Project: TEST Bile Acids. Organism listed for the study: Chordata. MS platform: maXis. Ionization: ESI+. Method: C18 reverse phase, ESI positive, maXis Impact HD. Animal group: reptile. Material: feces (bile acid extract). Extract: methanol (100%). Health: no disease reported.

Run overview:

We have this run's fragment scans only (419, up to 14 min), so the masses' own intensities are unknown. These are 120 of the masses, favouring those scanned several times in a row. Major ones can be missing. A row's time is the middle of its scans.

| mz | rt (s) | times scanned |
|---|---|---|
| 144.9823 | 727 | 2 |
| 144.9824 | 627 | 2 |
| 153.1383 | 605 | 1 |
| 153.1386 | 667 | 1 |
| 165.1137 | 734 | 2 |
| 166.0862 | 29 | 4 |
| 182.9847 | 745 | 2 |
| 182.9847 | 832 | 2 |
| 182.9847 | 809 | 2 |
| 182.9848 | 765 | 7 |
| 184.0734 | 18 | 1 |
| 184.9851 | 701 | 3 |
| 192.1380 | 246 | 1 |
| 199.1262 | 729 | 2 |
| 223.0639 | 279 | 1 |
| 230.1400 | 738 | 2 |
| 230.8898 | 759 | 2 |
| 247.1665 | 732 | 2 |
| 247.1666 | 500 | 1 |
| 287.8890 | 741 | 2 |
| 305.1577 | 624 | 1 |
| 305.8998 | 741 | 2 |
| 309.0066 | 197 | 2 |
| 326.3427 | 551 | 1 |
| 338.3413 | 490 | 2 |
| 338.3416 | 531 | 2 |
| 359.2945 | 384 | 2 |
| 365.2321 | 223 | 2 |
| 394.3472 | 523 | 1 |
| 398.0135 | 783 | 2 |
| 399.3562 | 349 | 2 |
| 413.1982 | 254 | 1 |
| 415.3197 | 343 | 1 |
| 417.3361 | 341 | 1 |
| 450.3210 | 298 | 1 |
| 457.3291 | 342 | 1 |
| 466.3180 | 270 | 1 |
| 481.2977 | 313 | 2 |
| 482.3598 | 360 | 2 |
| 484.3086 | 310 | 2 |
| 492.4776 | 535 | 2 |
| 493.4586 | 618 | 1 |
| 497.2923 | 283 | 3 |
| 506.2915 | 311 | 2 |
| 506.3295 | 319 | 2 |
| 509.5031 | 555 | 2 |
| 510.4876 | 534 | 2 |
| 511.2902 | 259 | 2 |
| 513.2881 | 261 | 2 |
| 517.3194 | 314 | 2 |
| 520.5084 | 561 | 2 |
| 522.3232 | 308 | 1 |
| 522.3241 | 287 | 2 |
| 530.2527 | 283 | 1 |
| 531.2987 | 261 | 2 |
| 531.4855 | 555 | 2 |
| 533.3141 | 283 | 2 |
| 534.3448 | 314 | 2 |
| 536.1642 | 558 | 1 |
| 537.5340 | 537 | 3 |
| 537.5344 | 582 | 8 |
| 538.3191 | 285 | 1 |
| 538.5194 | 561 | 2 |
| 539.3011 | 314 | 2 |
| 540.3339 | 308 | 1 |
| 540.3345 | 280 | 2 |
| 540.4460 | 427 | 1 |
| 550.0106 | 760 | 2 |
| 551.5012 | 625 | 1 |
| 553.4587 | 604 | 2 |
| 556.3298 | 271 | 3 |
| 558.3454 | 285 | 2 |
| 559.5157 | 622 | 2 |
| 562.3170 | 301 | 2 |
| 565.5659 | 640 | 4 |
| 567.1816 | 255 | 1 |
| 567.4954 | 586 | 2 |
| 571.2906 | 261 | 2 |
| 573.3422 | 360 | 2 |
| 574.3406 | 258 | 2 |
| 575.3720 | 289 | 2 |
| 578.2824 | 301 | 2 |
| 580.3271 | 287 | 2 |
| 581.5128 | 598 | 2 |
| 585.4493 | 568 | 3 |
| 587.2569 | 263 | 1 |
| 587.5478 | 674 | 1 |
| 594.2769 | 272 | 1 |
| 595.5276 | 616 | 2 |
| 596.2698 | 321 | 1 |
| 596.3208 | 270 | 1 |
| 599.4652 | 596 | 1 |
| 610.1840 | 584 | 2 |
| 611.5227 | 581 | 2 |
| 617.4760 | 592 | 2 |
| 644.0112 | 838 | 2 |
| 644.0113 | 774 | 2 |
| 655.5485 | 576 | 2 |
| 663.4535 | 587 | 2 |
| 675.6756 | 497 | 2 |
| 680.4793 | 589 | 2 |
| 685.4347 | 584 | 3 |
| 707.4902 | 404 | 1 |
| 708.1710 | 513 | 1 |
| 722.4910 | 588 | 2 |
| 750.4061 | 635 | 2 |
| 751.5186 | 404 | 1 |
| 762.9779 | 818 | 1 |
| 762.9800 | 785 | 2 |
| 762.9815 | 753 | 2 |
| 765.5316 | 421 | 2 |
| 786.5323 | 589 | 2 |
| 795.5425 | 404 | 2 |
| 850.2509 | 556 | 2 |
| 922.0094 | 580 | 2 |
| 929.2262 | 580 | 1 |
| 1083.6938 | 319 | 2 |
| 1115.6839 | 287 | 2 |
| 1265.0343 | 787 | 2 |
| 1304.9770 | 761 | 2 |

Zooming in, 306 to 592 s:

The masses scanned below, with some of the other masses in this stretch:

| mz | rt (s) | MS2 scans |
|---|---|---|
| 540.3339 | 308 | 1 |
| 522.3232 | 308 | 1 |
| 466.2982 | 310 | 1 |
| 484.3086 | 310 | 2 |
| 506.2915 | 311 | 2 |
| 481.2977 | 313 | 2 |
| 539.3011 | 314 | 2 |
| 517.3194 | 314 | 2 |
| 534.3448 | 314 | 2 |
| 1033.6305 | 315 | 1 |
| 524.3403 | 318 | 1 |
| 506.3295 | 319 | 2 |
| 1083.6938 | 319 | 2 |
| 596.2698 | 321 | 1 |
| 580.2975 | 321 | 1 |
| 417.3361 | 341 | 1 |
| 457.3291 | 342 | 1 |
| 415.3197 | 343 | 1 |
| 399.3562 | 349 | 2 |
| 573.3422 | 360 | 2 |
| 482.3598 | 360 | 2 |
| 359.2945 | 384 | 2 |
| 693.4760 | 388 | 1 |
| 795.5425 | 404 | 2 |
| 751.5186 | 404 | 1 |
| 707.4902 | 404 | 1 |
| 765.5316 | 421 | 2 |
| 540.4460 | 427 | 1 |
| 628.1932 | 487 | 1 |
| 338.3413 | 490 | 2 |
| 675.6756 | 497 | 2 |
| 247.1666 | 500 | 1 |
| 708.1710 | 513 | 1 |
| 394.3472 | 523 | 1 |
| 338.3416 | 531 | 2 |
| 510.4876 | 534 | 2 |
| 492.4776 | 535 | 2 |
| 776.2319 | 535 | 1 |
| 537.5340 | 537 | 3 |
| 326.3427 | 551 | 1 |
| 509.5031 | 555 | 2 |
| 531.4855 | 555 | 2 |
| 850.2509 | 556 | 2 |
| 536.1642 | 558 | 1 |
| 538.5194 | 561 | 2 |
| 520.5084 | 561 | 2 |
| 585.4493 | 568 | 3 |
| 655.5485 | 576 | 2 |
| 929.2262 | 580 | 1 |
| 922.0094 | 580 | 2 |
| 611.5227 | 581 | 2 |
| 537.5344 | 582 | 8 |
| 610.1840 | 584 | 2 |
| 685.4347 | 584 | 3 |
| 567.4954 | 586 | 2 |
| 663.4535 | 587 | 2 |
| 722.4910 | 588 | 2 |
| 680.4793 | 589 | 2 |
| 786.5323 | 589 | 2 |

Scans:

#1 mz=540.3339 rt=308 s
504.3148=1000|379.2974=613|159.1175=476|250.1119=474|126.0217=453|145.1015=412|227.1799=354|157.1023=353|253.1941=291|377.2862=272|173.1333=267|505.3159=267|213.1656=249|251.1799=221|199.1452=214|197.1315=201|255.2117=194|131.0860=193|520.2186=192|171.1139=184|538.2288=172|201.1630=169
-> The ion is C29H50NO6S+. Likely class: Steroids and steroid derivatives.
Fragment ions: 126.0217 = C2H8NO3S+; 131.0860 = C10H11+; 145.1015 = C11H13+; 159.1175 = C12H15+; 173.1333 = C13H17+; 197.1315 = C15H17+; 201.1630 = C15H21+; 227.1799 = C17H23+; 251.1799 = C19H23+; 253.1941 = C19H25+; 377.2862 = C24H41OS+; 504.3148 = C29H46NO4S+ (loss of 2 H2O)
Structure candidates for C29H51NO7S [M+H-H2O]+, most likely first: CC(CCCC(C)C1CCC2C3C(O)CC4CC(O)CCC4(C)C3CC(O)C12C)C(=O)NCCS(=O)(=O)O, p=26%; other, p=74%

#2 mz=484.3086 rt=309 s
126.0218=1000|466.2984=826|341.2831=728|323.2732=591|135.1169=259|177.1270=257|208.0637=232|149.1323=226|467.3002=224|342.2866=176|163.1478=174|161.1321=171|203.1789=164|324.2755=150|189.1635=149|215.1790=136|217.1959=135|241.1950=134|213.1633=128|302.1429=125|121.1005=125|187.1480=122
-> [M+H]+, C26H45NO5S, CC(CCC(=O)NCCS(=O)(=O)O)C1CCC2C3CCC4CC(O)CCC4(C)C3CCC12C, Taurolithocholic acid [level 2] The isomer CC(CCC(=O)NCCS(=O)(=O)O)C1CCC2C3CCC4CCCCC4(C)C3CC(O)C12C fits about as well. Belongs to Lipids and lipid-like molecules > Steroids and steroid derivatives.
Fragment ions: 121.1005 = C9H13+; 126.0218 = C2H8NO3S+; 135.1169 = C10H15+; 149.1323 = C11H17+; 161.1321 = C12H17+; 163.1478 = C12H19+; 177.1270 = C12H17O+; 187.1480 = C14H19+; 189.1635 = C14H21+; 203.1789 = C15H23+; 208.0637 = C7H14NO4S+; 213.1633 = C16H21+; 215.1790 = C16H23+; 241.1950 = C18H25+; 323.2732 = C24H35+; 341.2831 = C24H37O+; 466.2984 = C26H44NO4S+ (loss of H2O)

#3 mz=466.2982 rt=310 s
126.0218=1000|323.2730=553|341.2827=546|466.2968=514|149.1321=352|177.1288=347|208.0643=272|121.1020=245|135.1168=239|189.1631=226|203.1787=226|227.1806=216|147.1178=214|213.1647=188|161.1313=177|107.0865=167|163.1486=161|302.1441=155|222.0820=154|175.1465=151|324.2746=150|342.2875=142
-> Comes out with scan 2, and together they fit one molecule, C26H45NO5S, as [M+H]+ there and [M+H-H2O]+ here. So this ion is probably C26H44NO4S+.
Fragment ions: 121.1020 = C9H13+; 126.0218 = C2H8NO3S+; 135.1168 = C10H15+; 149.1321 = C11H17+; 163.1486 = C12H19+; 189.1631 = C14H21+; 203.1787 = C15H23+; 208.0643 = C7H14NO4S+; 323.2730 = C24H35+; 341.2827 = C24H37O+; 466.2968 = C26H44NO4S+ (precursor)

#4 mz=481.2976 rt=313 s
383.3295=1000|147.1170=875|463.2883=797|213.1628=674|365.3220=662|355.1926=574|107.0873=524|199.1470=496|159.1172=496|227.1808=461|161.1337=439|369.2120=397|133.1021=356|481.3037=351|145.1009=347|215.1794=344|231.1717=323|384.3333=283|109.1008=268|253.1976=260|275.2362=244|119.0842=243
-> C27H45O5S+; most likely C27H48O7S as [M+H-2H2O]+. No structure assigned. Likely class: Steroids and steroid derivatives.
Fragment ions: 109.1008 = C8H13+; 145.1009 = C11H13+; 147.1170 = C11H15+; 159.1172 = C12H15+; 199.1470 = C15H19+; 213.1628 = C16H21+; 215.1794 = C16H23+; 253.1976 = C16H29S+; 275.2362 = C19H31O+; 355.1926 = C19H31O4S+; 383.3295 = C27H43O+ (loss of H2O4S); 463.2883 = C27H43O4S+ (loss of H2O)
Structure candidates for C27H48O7S [M+H-2H2O]+, most likely first: CC(CCCC(C)C1CCC2C3C(O)CC4CC(O)CCC4(C)C3CC(O)C12C)COS(=O)(=O)O (in silico), p=10%; other, p=90%

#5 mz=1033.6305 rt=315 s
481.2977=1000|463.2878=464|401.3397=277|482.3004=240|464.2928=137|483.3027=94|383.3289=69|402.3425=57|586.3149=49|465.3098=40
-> Appears at about the same time as scan 4, and the two masses fit one molecule, C27H48O7S, as [M+H-2H2O]+ there and [2M+H]+ here. That would make the ion C54H97O14S2+.
Fragment ions: 401.3397 = C27H45O2+; 463.2878 = C27H43O4S+; 481.2977 = C27H45O5S+

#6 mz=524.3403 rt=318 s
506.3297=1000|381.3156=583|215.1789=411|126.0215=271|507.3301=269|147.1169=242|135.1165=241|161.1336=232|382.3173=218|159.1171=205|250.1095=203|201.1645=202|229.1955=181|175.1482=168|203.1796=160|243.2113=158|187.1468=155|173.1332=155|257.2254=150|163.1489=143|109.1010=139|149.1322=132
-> [M+H-H2O]+ of C29H51NO6S; a weak lead is 3alpha,7alpha-dihydroxy-5beta-cholestan-26-oyl taurine, CC(CCCC(C)C1CCC2C3C(O)CC4CC(O)CCC4(C)C3CCC12C)C(=O)NCCS(=O)(=O)O or something close to it. Likely class: Steroids and steroid derivatives.
Fragment ions: 109.1010 = C8H13+; 126.0215 = C2H8NO3S+; 135.1165 = C10H15+; 147.1169 = C11H15+; 149.1322 = C11H17+; 159.1171 = C12H15+; 163.1489 = C12H19+; 173.1332 = C13H17+; 175.1482 = C13H19+; 201.1645 = C15H21+; 203.1796 = C15H23+; 215.1789 = C16H23+; 229.1955 = C17H25+; 243.2113 = C18H27+; 257.2254 = C19H29+; 381.3156 = C27H41O+; 506.3297 = C29H48NO4S+ (loss of H2O)
Structure candidates for C29H51NO6S [M+H-H2O]+, most likely first: 3alpha,7alpha-dihydroxy-5beta-cholestan-26-oyl taurine, CC(CCCC(C)C1CCC2C3C(O)CC4CC(O)CCC4(C)C3CCC12C)C(=O)NCCS(=O)(=O)O, p=41%; other, p=59%

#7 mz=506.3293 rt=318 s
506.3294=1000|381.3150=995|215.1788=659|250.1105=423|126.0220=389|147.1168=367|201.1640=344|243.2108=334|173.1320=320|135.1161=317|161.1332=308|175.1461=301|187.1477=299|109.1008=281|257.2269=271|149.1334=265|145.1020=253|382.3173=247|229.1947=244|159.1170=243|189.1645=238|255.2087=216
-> Appears at about the same time as scan 6, and together they fit one molecule, C29H51NO6S, as [M+H-H2O]+ there and [M+H-2H2O]+ here. So this ion is probably C29H48NO4S+.
Fragment ions: 109.1008 = C8H13+; 126.0220 = C2H8NO3S+; 135.1161 = C10H15+; 145.1020 = C11H13+; 147.1168 = C11H15+; 159.1170 = C12H15+; 161.1332 = C12H17+; 173.1320 = C13H17+; 187.1477 = C14H19+; 189.1645 = C14H21+; 201.1640 = C15H21+; 215.1788 = C16H23+; 229.1947 = C17H25+; 243.2108 = C18H27+; 250.1105 = C10H20NO4S+; 257.2269 = C19H29+; 381.3150 = C27H41O+; 506.3294 = C29H48NO4S+ (precursor)

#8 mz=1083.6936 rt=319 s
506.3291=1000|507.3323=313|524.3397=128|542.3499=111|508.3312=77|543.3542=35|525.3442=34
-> Appears at about the same time as scan 6, and the two masses fit one molecule, C29H51NO6S, as [M+H-H2O]+ there and [2M+H]+ here. The ion is then C58H103N2O12S2+.
Fragment ions: 506.3291 = C29H48NO4S+

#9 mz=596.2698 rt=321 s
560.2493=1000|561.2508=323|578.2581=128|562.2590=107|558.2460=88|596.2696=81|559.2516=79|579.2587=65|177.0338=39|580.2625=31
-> Precursor loses H2O to 578.2581, 2 H2O to 560.2493.

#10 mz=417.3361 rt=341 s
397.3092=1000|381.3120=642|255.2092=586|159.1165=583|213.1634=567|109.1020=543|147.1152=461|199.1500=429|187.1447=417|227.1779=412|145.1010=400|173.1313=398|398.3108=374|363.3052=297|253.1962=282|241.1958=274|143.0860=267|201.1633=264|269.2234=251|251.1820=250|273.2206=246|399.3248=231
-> The ion is C27H45O3+. This scan alone may not settle the call.

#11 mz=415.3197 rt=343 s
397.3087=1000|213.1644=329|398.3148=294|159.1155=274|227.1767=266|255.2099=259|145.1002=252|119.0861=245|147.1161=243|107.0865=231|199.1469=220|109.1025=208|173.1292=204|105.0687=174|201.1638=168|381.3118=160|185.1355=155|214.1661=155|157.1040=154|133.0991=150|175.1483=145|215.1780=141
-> Ion formula probably C27H43O3+. This scan alone may not settle the call.

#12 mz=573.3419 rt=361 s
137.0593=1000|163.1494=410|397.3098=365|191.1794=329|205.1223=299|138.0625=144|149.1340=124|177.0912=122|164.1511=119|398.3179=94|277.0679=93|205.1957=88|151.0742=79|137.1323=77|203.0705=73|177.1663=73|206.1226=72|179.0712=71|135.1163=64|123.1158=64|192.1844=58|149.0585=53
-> C33H49O8+; most likely C33H48O8 as [M+H]+. No structure assigned.
Fragment ions: 123.1158 = C9H15+; 135.1163 = C10H15+; 137.0593 = C8H9O2+; 137.1323 = C10H17+; 177.0912 = C11H13O2+; 191.1794 = C14H23+; 203.0705 = C12H11O3+; 205.1223 = C13H17O2+; 205.1957 = C15H25+; 397.3098 = C27H41O2+

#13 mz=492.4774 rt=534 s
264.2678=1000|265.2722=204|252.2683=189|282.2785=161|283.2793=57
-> The fragments point to ceramide: Cer 18:1;O2/14:0, C32H63NO3, [M+H-H2O]+. Double-bond positions are not determined.
Fragment ions: 252.2683 = C17H34N+; 264.2678 = C18H34N+; 282.2785 = C18H36NO+

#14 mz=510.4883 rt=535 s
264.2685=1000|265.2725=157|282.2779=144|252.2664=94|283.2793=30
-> Elutes with scan 13, and together they fit one molecule, C32H63NO3, as [M+H-H2O]+ there and [M+H]+ here. Level 3: Cer 18:1;O2/14:0 | C32H63NO3 | [M+H]+.
Fragment ions: 264.2685 = C18H34N+; 282.2779 = C18H36NO+

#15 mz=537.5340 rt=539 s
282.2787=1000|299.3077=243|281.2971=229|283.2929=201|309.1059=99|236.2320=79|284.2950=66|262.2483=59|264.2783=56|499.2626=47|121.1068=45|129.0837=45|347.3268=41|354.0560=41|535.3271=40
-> C34H69N2O2+; most likely C34H68N2O2 as [M+H]+. No structure assigned. This scan alone may not settle the call.
Fragment ions: 282.2787 = C18H36NO+
Structure candidates for C34H68N2O2 [M+H]+, most likely first: N-[2-(hexadecanoylamino)ethyl]hexadecanamide, CCCCCCCCCCCCCCCC(=O)NCCNC(=O)CCCCCCCCCCCCCCC, p=37%; 2-hexyl-N-[2-(2-hexyldecanoylamino)ethyl]decanamide, CCCCCCCCC(CCCCCC)C(=O)NCCNC(=O)C(CCCCCC)CCCCCCCC, p=3%; other, p=60%

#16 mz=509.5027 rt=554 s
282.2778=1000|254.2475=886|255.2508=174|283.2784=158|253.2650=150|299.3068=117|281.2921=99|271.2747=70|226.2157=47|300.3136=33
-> C32H65N2O2+; most likely C32H64N2O2 as [M+H]+. No structure assigned.

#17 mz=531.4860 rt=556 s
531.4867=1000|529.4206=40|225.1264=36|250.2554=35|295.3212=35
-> Appears at about the same time as scan 16, and the two masses fit one molecule, C32H64N2O2, as [M+H]+ there and [M+Na]+ here. That would make the ion C32H64N2NaO2+.

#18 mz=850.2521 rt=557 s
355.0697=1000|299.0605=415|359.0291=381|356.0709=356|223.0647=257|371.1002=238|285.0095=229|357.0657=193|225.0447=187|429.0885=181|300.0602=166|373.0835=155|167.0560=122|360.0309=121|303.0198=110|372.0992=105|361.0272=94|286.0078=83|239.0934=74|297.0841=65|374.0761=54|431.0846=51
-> Reads as siloxane background ion.

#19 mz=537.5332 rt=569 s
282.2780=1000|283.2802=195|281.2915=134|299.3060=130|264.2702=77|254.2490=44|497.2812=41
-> C34H69N2O2+; most likely C34H68N2O2 as [M+H]+. No structure assigned. This scan alone may not settle the call.
Fragment ions: 282.2780 = C18H36NO+; 299.3060 = C18H39N2O+
Structure candidates for C34H68N2O2 [M+H]+, most likely first: N-[2-(hexadecanoylamino)ethyl]hexadecanamide, CCCCCCCCCCCCCCCC(=O)NCCNC(=O)CCCCCCCCCCCCCCC, p=25%; 2-hexyl-N-[2-(2-hexyldecanoylamino)ethyl]decanamide, CCCCCCCCC(CCCCCC)C(=O)NCCNC(=O)C(CCCCCC)CCCCCCCC, p=4%; other, p=71%

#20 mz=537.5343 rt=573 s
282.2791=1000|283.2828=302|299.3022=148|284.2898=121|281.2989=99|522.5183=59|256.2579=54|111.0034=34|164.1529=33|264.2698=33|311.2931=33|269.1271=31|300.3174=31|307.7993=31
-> [M+H]+ of C34H68N2O2; a weak lead is N-[2-(hexadecanoylamino)ethyl]hexadecanamide, CCCCCCCCCCCCCCCC(=O)NCCNC(=O)CCCCCCCCCCCCCCC or something close to it. Likely class: Fatty Acyls. This scan alone may not settle the call.
Fragment ions: 282.2791 = C18H36NO+

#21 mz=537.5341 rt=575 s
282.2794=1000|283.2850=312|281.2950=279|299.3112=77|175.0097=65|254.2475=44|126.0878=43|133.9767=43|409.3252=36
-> [M+H]+ of C34H68N2O2; a weak lead is N-[2-(hexadecanoylamino)ethyl]hexadecanamide, CCCCCCCCCCCCCCCC(=O)NCCNC(=O)CCCCCCCCCCCCCCC or something close to it. Likely class: Fatty Acyls.
Fragment ions: 254.2475 = C16H32NO+; 281.2950 = C18H37N2+; 282.2794 = C18H36NO+

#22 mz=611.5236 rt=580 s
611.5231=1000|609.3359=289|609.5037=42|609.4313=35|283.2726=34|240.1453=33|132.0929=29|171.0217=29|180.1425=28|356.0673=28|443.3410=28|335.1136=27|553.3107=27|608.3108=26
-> Reads as siloxane background ion. This scan alone may not settle the call.

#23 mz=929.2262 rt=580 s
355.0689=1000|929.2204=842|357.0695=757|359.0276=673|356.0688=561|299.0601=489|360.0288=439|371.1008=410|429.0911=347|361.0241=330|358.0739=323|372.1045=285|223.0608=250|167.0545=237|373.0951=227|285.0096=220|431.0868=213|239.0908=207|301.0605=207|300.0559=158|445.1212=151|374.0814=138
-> Reads as siloxane background ion.

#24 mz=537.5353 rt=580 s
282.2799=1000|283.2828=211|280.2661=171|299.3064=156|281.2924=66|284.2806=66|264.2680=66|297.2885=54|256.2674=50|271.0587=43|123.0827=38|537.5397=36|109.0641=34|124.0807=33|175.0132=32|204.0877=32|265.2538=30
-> The ion is C34H69N2O2+. This scan alone may not settle the call.

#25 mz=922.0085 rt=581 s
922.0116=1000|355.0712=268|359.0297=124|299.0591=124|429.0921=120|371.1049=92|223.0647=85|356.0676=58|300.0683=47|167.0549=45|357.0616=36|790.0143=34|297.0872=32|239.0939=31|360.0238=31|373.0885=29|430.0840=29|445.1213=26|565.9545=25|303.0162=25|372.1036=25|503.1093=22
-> Reads as siloxane background ion.

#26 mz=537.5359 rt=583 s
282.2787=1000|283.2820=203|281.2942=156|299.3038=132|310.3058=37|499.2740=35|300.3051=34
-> [M+H]+ of C34H68N2O2; a weak lead is N-[2-(hexadecanoylamino)ethyl]hexadecanamide, CCCCCCCCCCCCCCCC(=O)NCCNC(=O)CCCCCCCCCCCCCCC or something close to it. Likely class: Fatty Acyls. This scan alone may not settle the call.
Fragment ions: 281.2942 = C18H37N2+; 282.2787 = C18H36NO+

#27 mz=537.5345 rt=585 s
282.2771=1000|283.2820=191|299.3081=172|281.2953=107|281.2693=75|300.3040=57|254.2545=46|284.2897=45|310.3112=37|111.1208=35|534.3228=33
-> The ion is C34H69N2O2+.

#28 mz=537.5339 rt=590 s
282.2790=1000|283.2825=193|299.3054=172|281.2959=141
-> [M+H]+ of C34H68N2O2; a weak lead is N-[2-(hexadecanoylamino)ethyl]hexadecanamide, CCCCCCCCCCCCCCCC(=O)NCCNC(=O)CCCCCCCCCCCCCCC or something close to it. Likely class: Fatty Acyls.
Fragment ions: 282.2790 = C18H36NO+; 299.3054 = C18H39N2O+

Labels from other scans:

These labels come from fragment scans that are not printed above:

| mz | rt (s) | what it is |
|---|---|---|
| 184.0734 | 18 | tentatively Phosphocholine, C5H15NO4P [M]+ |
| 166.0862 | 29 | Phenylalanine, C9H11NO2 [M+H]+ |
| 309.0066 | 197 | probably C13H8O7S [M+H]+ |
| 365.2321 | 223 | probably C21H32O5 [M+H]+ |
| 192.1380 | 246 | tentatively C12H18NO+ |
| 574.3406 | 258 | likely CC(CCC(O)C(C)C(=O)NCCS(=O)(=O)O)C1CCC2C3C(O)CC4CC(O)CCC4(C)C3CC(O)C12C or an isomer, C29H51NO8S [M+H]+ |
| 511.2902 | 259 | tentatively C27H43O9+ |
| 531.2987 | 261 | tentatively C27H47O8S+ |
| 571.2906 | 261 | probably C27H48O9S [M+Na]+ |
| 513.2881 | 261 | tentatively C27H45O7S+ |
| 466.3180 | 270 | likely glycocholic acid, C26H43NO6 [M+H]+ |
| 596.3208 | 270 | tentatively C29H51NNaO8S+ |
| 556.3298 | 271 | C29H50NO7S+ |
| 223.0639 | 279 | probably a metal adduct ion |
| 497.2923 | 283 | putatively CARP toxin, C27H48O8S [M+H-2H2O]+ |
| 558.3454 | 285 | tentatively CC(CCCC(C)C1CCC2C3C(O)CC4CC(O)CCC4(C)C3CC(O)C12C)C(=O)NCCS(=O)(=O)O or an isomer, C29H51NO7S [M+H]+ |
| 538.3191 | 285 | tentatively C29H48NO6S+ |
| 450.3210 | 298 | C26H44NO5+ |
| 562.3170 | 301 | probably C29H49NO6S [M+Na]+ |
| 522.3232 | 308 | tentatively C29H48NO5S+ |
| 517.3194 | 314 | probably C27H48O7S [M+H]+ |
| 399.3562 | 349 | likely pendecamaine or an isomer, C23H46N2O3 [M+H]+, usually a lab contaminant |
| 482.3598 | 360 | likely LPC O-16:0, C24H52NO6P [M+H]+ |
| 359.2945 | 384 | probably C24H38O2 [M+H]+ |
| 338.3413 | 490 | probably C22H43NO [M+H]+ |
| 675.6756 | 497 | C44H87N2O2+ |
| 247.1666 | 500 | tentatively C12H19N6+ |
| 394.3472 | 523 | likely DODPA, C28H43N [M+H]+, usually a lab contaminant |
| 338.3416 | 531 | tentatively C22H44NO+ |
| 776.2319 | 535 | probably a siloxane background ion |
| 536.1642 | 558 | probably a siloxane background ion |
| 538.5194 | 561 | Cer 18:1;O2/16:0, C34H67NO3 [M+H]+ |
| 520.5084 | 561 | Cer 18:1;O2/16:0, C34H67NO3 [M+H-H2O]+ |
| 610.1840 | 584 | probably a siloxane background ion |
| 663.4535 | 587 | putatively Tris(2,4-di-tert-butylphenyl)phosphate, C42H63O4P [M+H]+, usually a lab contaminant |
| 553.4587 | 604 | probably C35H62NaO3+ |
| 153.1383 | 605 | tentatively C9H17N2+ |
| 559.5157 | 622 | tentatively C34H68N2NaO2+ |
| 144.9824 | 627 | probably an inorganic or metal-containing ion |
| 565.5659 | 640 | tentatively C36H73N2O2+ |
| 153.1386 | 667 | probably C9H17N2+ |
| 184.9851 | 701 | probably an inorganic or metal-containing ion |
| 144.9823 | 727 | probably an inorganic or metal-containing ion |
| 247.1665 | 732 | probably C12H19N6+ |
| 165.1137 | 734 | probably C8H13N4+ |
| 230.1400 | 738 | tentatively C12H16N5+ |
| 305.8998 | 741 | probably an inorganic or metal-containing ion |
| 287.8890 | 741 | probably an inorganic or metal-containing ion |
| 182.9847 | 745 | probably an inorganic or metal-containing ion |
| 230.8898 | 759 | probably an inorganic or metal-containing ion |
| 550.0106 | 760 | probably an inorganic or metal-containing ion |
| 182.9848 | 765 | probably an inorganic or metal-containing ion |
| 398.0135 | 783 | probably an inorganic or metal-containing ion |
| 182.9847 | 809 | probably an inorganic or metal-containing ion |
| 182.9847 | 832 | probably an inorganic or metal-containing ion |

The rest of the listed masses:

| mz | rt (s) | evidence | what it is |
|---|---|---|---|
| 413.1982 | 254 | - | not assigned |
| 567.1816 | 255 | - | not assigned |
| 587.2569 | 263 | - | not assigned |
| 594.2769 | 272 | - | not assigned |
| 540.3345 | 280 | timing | probably [M+H-H2O]+ of the molecule that gives 558.3454 (C29H51NO7S) |
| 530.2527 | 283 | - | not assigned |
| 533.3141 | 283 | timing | probably [M+H]+ of the molecule that gives 497.2923 (putatively CARP toxin) |
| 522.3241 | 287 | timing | probably [M+H-2H2O]+ of the molecule that gives 558.3454 (C29H51NO7S) |
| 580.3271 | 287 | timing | probably [M+Na]+ of the molecule that gives 558.3454 (C29H51NO7S) |
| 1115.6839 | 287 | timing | probably [2M+H]+ of the molecule that gives 558.3454 (C29H51NO7S) |
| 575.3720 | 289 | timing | probably [M+NH4]+ of the molecule that gives 558.3454 (C29H51NO7S) |
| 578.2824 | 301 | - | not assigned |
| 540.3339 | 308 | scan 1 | C29H50NO6S+ |
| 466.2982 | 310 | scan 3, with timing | probably [M+H-H2O]+ of the molecule that gives 484.3086 (putatively Taurolithocholic acid or an isomer) |
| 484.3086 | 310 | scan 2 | putatively Taurolithocholic acid or an isomer, C26H45NO5S [M+H]+ |
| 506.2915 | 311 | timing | probably [M+Na]+ of the molecule that gives 484.3086 (putatively Taurolithocholic acid or an isomer) |
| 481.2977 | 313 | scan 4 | probably C27H48O7S [M+H-2H2O]+ |
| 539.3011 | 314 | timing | probably [M+Na]+ of the molecule that gives 517.3194 (C27H48O7S) |
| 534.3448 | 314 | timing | probably [M+NH4]+ of the molecule that gives 517.3194 (C27H48O7S) |
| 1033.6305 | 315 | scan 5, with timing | probably [2M+H]+ of the molecule that gives 517.3194 (C27H48O7S) |
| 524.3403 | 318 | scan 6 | tentatively 3alpha,7alpha-dihydroxy-5beta-cholestan-26-oyl taurine or an isomer, C29H51NO6S [M+H-H2O]+ |
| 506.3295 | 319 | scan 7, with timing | probably [M+H-2H2O]+ of the molecule that gives 524.3403 (C29H51NO6S) |
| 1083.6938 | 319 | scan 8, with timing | probably [2M+H]+ of the molecule that gives 524.3403 (C29H51NO6S) |
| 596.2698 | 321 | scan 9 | not assigned |
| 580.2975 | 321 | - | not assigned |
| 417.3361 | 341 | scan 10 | probably C27H45O3+ |
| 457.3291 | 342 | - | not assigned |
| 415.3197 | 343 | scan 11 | tentatively C27H43O3+ |
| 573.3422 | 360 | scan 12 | probably C33H48O8 [M+H]+ |
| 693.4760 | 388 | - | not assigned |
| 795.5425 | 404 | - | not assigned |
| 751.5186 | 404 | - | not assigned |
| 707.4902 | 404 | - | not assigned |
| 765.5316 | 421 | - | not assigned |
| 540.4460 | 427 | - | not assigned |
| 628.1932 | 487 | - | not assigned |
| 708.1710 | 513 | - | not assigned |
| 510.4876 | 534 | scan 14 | Cer 18:1;O2/14:0, C32H63NO3 [M+H]+ |
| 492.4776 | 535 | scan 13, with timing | probably [M+H-H2O]+ of the molecule that gives 510.4876 (Cer 18:1;O2/14:0) |
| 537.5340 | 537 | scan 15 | probably C34H68N2O2 [M+H]+ |
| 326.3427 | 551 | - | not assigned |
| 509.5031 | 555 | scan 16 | probably C32H64N2O2 [M+H]+ |
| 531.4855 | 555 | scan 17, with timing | probably [M+Na]+ of the molecule that gives 509.5031 (C32H64N2O2) |
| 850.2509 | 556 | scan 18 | probably a siloxane background ion |
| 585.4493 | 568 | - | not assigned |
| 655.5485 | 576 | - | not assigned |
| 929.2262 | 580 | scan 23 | probably a siloxane background ion |
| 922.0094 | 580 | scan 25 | probably a siloxane background ion |
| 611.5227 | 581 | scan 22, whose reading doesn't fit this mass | not assigned |
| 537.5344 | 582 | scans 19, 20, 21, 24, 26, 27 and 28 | tentatively N-[2-(hexadecanoylamino)ethyl]hexadecanamide or an isomer, C34H68N2O2 [M+H]+, usually a lab contaminant |
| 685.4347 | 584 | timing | probably [M+Na]+ of the molecule that gives 663.4535 (putatively Tris(2,4-di-tert-butylphenyl)phosphate), usually a lab contaminant |
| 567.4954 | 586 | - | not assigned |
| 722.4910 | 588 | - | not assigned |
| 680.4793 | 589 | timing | probably [M+NH4]+ of the molecule that gives 663.4535 (putatively Tris(2,4-di-tert-butylphenyl)phosphate), usually a lab contaminant |
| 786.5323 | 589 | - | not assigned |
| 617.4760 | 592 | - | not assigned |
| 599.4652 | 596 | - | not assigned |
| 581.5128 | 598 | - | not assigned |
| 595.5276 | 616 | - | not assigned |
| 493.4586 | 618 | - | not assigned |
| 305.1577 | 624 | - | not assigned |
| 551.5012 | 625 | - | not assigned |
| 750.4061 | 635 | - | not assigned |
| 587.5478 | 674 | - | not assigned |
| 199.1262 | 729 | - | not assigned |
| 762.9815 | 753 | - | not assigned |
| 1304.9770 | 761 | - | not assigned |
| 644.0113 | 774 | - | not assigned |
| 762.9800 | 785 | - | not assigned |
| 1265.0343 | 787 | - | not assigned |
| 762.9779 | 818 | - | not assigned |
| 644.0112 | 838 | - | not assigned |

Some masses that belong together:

- At 283 s, 2 masses probably come from one molecule, putatively CARP toxin (C27H48O8S): 497.2923 [M+H-2H2O]+ and 533.3141 [M+H]+.
- At 285 s, 6 masses probably come from one molecule, tentatively CC(CCCC(C)C1CCC2C3C(O)CC4CC(O)CCC4(C)C3CC(O)C12C)C(=O)NCCS(=O)(=O)O or an isomer (C29H51NO7S): 558.3454 [M+H]+, 580.3271 [M+Na]+, 575.3720 [M+NH4]+, 540.3345 [M+H-H2O]+, 522.3241 [M+H-2H2O]+ and 1115.6839 [2M+H]+.
- At 310 s, 3 masses probably come from one molecule, putatively Taurolithocholic acid or an isomer (C26H45NO5S): 484.3086 [M+H]+, 506.2915 [M+Na]+ and 466.2982 [M+H-H2O]+.
- At 314 s, 4 masses probably come from one molecule, C27H48O7S: 517.3194 [M+H]+, 539.3011 [M+Na]+, 534.3448 [M+NH4]+ and 1033.6305 [2M+H]+.
- At 318 s, 3 masses probably come from one molecule, tentatively 3alpha,7alpha-dihydroxy-5beta-cholestan-26-oyl taurine or an isomer (C29H51NO6S): 524.3403 [M+H-H2O]+, 506.3295 [M+H-2H2O]+ and 1083.6938 [2M+H]+.
- At 534 s, 2 masses probably come from one molecule, Cer 18:1;O2/14:0 (C32H63NO3): 510.4876 [M+H]+ and 492.4776 [M+H-H2O]+.
- At 555 s, 2 masses probably come from one molecule, C32H64N2O2: 509.5031 [M+H]+ and 531.4855 [M+Na]+.
- At 587 s, 3 masses probably come from one molecule, putatively Tris(2,4-di-tert-butylphenyl)phosphate (C42H63O4P), usually a lab contaminant: 663.4535 [M+H]+, 685.4347 [M+Na]+ and 680.4793 [M+NH4]+.